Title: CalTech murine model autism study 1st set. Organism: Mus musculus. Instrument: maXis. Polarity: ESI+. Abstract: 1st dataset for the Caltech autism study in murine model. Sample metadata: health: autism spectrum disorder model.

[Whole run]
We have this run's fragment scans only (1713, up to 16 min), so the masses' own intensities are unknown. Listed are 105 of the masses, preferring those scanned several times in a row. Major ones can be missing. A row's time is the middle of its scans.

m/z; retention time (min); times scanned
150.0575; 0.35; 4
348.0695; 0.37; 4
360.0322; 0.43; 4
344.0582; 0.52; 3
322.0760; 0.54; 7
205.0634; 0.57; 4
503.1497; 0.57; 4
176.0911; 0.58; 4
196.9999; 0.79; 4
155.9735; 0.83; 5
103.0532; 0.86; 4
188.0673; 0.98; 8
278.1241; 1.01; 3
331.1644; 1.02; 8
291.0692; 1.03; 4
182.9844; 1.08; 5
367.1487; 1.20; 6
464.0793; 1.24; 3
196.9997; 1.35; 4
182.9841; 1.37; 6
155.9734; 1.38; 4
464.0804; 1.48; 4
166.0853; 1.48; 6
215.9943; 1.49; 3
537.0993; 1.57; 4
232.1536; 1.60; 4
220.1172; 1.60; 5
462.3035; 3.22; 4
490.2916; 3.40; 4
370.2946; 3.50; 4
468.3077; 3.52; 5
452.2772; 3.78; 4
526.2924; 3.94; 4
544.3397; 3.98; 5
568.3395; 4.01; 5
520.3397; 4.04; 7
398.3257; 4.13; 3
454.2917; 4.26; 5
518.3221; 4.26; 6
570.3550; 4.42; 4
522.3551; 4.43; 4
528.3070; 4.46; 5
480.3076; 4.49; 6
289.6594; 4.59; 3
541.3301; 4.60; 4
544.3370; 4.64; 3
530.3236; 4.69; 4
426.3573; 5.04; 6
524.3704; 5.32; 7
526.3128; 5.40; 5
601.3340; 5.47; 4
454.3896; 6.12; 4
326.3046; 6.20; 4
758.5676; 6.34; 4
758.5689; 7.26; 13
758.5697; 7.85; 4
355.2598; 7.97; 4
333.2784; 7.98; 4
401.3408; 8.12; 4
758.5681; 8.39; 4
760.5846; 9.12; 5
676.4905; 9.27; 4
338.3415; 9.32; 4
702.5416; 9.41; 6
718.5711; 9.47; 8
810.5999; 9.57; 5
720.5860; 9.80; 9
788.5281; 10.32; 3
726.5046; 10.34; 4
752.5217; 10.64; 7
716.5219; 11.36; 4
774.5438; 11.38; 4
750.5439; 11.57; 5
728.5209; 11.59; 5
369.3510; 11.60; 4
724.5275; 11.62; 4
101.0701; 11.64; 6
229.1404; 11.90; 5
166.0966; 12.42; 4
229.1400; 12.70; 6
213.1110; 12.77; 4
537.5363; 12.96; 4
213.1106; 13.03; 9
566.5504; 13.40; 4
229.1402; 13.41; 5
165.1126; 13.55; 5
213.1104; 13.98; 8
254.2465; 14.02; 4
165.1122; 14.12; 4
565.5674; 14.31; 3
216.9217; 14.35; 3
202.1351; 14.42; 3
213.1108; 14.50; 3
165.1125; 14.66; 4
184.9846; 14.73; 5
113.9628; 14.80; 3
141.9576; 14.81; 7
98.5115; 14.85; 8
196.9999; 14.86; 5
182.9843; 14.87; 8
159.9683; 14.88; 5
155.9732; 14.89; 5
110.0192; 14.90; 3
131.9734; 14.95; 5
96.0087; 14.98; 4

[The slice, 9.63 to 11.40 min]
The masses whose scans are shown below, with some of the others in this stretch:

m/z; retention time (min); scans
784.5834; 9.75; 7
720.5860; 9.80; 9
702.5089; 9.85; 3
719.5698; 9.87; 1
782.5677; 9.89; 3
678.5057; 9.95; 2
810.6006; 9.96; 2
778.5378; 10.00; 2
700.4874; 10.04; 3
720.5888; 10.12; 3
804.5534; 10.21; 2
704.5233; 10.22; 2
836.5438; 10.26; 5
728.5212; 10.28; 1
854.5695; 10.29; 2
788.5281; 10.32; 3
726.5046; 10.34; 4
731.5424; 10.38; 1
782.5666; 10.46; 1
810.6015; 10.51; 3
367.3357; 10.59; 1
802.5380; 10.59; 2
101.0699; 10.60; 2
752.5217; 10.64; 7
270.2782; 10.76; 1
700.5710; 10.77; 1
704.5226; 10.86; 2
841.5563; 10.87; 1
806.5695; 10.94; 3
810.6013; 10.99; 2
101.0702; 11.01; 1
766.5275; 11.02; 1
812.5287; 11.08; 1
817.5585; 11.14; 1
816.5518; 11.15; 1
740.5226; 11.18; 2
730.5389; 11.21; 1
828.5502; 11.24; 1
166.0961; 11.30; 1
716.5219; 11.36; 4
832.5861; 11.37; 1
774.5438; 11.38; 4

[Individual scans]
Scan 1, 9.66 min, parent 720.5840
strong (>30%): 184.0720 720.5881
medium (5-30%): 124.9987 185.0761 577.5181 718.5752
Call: Level 3: PC O-32:0 | C40H82NO7P | [M+H]+. Only the total of carbons and double bonds is known.
Annotated peaks:
124.9987 C2H6O4P+
184.0720 C5H15NO4P+
577.5181 C37H69O4+
720.5881 C40H83NO7P+ precursor

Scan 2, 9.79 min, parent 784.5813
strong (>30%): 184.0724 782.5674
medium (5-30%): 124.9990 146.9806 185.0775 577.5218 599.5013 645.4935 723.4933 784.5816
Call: Likely formula C44H82NO8P ([M+H]+, ion C44H83NO8P+). (p = 0.95).
Annotated peaks:
124.9990 C2H6O4P+
184.0724 C5H15NO4P+
599.5013 C39H67O4+
784.5816 C44H83NO8P+ precursor

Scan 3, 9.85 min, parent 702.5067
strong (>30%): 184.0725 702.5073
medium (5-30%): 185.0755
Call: phosphatidylcholine; PC 30:2; C38H72NO8P; [M+H]+.
Annotated peaks:
184.0725 C5H15NO4P+
702.5073 C38H73NO8P+ precursor

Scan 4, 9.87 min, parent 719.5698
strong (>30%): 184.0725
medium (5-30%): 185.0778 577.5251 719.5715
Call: Likely formula C39H79N2O7P ([M+H]+, ion C39H80N2O7P+). (p = 0.89).
Annotated peaks:
184.0725 C5H15NO4P+
577.5251 C36H69N2O3+

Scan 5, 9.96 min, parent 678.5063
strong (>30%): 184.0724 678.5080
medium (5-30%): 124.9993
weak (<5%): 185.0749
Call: Fragments are those of a phosphatidylcholine. Mass fits PC 28:0, C36H72NO8P, as [M+H]+. Only the total of carbons and double bonds is known.
Annotated peaks:
124.9993 C2H6O4P+
184.0724 C5H15NO4P+
678.5080 C36H73NO8P+ precursor

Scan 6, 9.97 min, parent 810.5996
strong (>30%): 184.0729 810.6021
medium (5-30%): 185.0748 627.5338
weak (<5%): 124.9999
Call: PC 38:4, C46H84NO8P, [M+H]+; phosphatidylcholine by its class-specific fragments.
Annotated peaks:
124.9999 C2H6O4P+
184.0729 C5H15NO4P+
627.5338 C41H71O4+ (C5H14NO4P lost)
810.6021 C46H85NO8P+ precursor

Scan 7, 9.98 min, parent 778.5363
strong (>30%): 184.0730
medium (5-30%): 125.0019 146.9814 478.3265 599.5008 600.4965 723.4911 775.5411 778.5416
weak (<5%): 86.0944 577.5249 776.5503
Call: Likely formula C44H76NO8P ([M+H]+, ion C44H77NO8P+). (p = 0.90). Class: Glycerophospholipids.
Annotated peaks:
184.0730 C5H15NO4P+
478.3265 C24H49NO6P+
599.5008 C39H67O4+ (C5H10NO4P lost)
600.4965 C38H66NO4+ (C6H11O4P lost)
723.4911 C41H72O8P+ (C3H5N lost)
778.5416 C44H77NO8P+ precursor

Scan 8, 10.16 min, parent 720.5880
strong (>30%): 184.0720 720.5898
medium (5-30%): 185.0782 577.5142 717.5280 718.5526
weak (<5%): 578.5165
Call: [M+H]+ of PC O-32:0, C40H82NO7P (rule-based lipid annotation).
Annotated peaks:
184.0720 C5H15NO4P+
577.5142 C37H69O4+
720.5898 C40H83NO7P+ precursor

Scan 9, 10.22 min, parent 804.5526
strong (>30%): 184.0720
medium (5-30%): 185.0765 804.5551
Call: Lipid PC 38:7 (C46H78NO8P, [M+H]+); chains and positions are not fixed. (p = 1.00).
Annotated peaks:
184.0720 C5H15NO4P+
804.5551 C46H79NO8P+ precursor

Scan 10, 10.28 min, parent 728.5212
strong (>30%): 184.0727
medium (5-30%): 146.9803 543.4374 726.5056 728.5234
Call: Likely formula C40H74NO8P ([M+H]+, ion C40H75NO8P+). (p = 0.90). Class: Glycerophospholipids.
Annotated peaks:
184.0727 C5H15NO4P+
543.4374 C35H59O4+
728.5234 C40H75NO8P+ precursor

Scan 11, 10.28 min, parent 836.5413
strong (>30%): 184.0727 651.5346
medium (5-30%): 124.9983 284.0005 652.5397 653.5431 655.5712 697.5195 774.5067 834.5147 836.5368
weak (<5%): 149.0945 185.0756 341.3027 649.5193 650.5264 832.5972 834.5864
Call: Likely formula C46H78NO10P ([M+H]+, ion C46H79NO10P+). (p = 0.94).
Annotated peaks:
124.9983 C2H6O4P+
149.0945 C10H13O+
184.0727 C5H15NO4P+
341.3027 C21H41O3+
650.5264 C39H73NO4P+ (C7H6O6 lost)
774.5067 C44H73NO8P+ (C2H6O2 lost)
836.5368 C46H79NO10P+ precursor

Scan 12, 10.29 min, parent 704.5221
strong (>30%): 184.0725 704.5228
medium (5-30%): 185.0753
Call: Likely formula C38H74NO8P ([M+H]+, ion C38H75NO8P+). (p = 1.00). Class: Glycerophospholipids.
Annotated peaks:
184.0725 C5H15NO4P+
704.5228 C38H75NO8P+ precursor

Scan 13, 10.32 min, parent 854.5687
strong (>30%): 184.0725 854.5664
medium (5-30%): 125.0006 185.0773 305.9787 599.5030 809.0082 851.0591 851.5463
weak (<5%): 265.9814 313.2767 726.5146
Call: Fragments are those of a phosphatidylcholine. Mass fits PC 42:10, C50H80NO8P, as [M+H]+. Sum composition; the individual chains are not resolved.
Annotated peaks:
184.0725 C5H15NO4P+
854.5664 C50H81NO8P+ precursor

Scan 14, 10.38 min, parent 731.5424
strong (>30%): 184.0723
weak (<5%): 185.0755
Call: Best ion formula, uncertain: C40H77NO8P+. The selected precursor is its M+1 isotope peak. (p = 0.60)

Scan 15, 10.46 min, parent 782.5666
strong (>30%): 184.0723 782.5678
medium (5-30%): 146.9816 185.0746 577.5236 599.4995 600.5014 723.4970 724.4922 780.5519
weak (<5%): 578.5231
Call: Composition C42H82NNaO8P+; not identified further. (p = 0.97). Class: Glycerophospholipids.
Annotated peaks:
146.9816 C2H5NaO4P+
782.5678 C42H82NNaO8P+ precursor

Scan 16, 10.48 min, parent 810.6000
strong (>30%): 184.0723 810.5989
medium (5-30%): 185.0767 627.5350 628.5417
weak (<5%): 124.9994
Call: Composition C44H86NNaO8P+; not identified further. (p = 0.95). Class: Glycerophospholipids.
Annotated peaks:
627.5350 C41H71O4+
810.5989 C44H86NNaO8P+ precursor

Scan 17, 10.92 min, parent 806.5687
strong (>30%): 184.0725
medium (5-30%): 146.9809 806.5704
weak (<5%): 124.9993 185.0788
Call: Likely formula C46H80NO8P ([M+H]+, ion C46H81NO8P+). (p = 0.91). Class: Glycerophospholipids.
Annotated peaks:
124.9993 C2H6O4P+
184.0725 C5H15NO4P+
806.5704 C46H81NO8P+ precursor

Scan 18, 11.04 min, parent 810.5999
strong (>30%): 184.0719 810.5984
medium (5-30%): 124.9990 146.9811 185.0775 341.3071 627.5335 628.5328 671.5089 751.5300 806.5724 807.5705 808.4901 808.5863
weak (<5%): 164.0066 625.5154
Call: Likely formula C46H84NO8P ([M+H]+, ion C46H85NO8P+). (p = 0.93). Class: Glycerophospholipids.
Annotated peaks:
124.9990 C2H6O4P+
184.0719 C5H15NO4P+
627.5335 C41H71O4+ (C5H14NO4P lost)
810.5984 C46H85NO8P+ precursor

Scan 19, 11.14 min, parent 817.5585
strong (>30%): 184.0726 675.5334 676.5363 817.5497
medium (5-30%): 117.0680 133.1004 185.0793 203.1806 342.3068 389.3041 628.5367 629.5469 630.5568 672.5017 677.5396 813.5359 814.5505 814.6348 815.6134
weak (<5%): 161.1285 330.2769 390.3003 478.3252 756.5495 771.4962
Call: Best ion formula, uncertain: C47H79NO8P+. The selected precursor is its M+1 isotope peak. (p = 0.54)

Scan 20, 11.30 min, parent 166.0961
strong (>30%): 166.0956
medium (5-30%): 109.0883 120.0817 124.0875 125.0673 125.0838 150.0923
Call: Best ion formula, uncertain: C8H12N3O+. This scan alone may not settle the call.

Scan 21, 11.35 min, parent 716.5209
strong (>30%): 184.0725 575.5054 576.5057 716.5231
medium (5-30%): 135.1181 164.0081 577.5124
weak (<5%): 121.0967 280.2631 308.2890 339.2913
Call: Composition C39H75NO8P+; not identified further. This scan alone may not settle the call.

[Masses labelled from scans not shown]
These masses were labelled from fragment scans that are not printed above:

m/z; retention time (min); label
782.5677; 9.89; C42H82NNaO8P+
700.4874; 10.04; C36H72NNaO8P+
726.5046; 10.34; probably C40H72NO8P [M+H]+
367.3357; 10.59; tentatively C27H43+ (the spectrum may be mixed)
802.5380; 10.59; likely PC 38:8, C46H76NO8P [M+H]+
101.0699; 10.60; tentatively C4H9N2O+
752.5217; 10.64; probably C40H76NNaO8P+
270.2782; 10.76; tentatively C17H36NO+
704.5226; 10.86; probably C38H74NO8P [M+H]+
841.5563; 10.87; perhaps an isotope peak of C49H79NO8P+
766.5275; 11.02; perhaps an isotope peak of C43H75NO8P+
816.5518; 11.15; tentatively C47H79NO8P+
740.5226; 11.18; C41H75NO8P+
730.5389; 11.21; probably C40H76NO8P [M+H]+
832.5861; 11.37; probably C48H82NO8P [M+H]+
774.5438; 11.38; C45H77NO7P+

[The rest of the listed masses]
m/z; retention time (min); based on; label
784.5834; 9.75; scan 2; probably C44H82NO8P [M+H]+
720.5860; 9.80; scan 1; PC O-32:0, C40H82NO7P [M+H]+
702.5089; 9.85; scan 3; PC 30:2, C38H72NO8P [M+H]+
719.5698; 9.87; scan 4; probably C39H79N2O7P [M+H]+
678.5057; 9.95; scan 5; PC 28:0, C36H72NO8P [M+H]+
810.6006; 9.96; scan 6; PC 38:4, C46H84NO8P [M+H]+
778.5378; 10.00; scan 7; probably C44H76NO8P [M+H]+
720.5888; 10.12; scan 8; PC O-32:0, C40H82NO7P [M+H]+
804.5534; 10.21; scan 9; PC 38:7, C46H78NO8P [M+H]+
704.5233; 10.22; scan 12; probably C38H74NO8P [M+H]+
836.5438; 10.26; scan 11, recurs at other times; probably C46H78NO10P [M+H]+ (perhaps background, or a peak's tail)
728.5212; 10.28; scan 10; probably C40H74NO8P [M+H]+
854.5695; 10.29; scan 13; PC 42:10, C50H80NO8P [M+H]+
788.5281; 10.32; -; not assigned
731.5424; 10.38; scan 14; perhaps an isotope peak of C40H77NO8P+
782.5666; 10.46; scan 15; C42H82NNaO8P+
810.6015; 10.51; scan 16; C44H86NNaO8P+
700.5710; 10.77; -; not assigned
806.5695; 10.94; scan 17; probably C46H80NO8P [M+H]+
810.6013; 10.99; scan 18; probably C46H84NO8P [M+H]+
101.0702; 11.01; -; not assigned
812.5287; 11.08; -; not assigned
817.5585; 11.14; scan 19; perhaps an isotope peak of C47H79NO8P+
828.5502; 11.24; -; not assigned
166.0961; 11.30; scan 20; tentatively C8H12N3O+
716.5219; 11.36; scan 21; probably C39H75NO8P+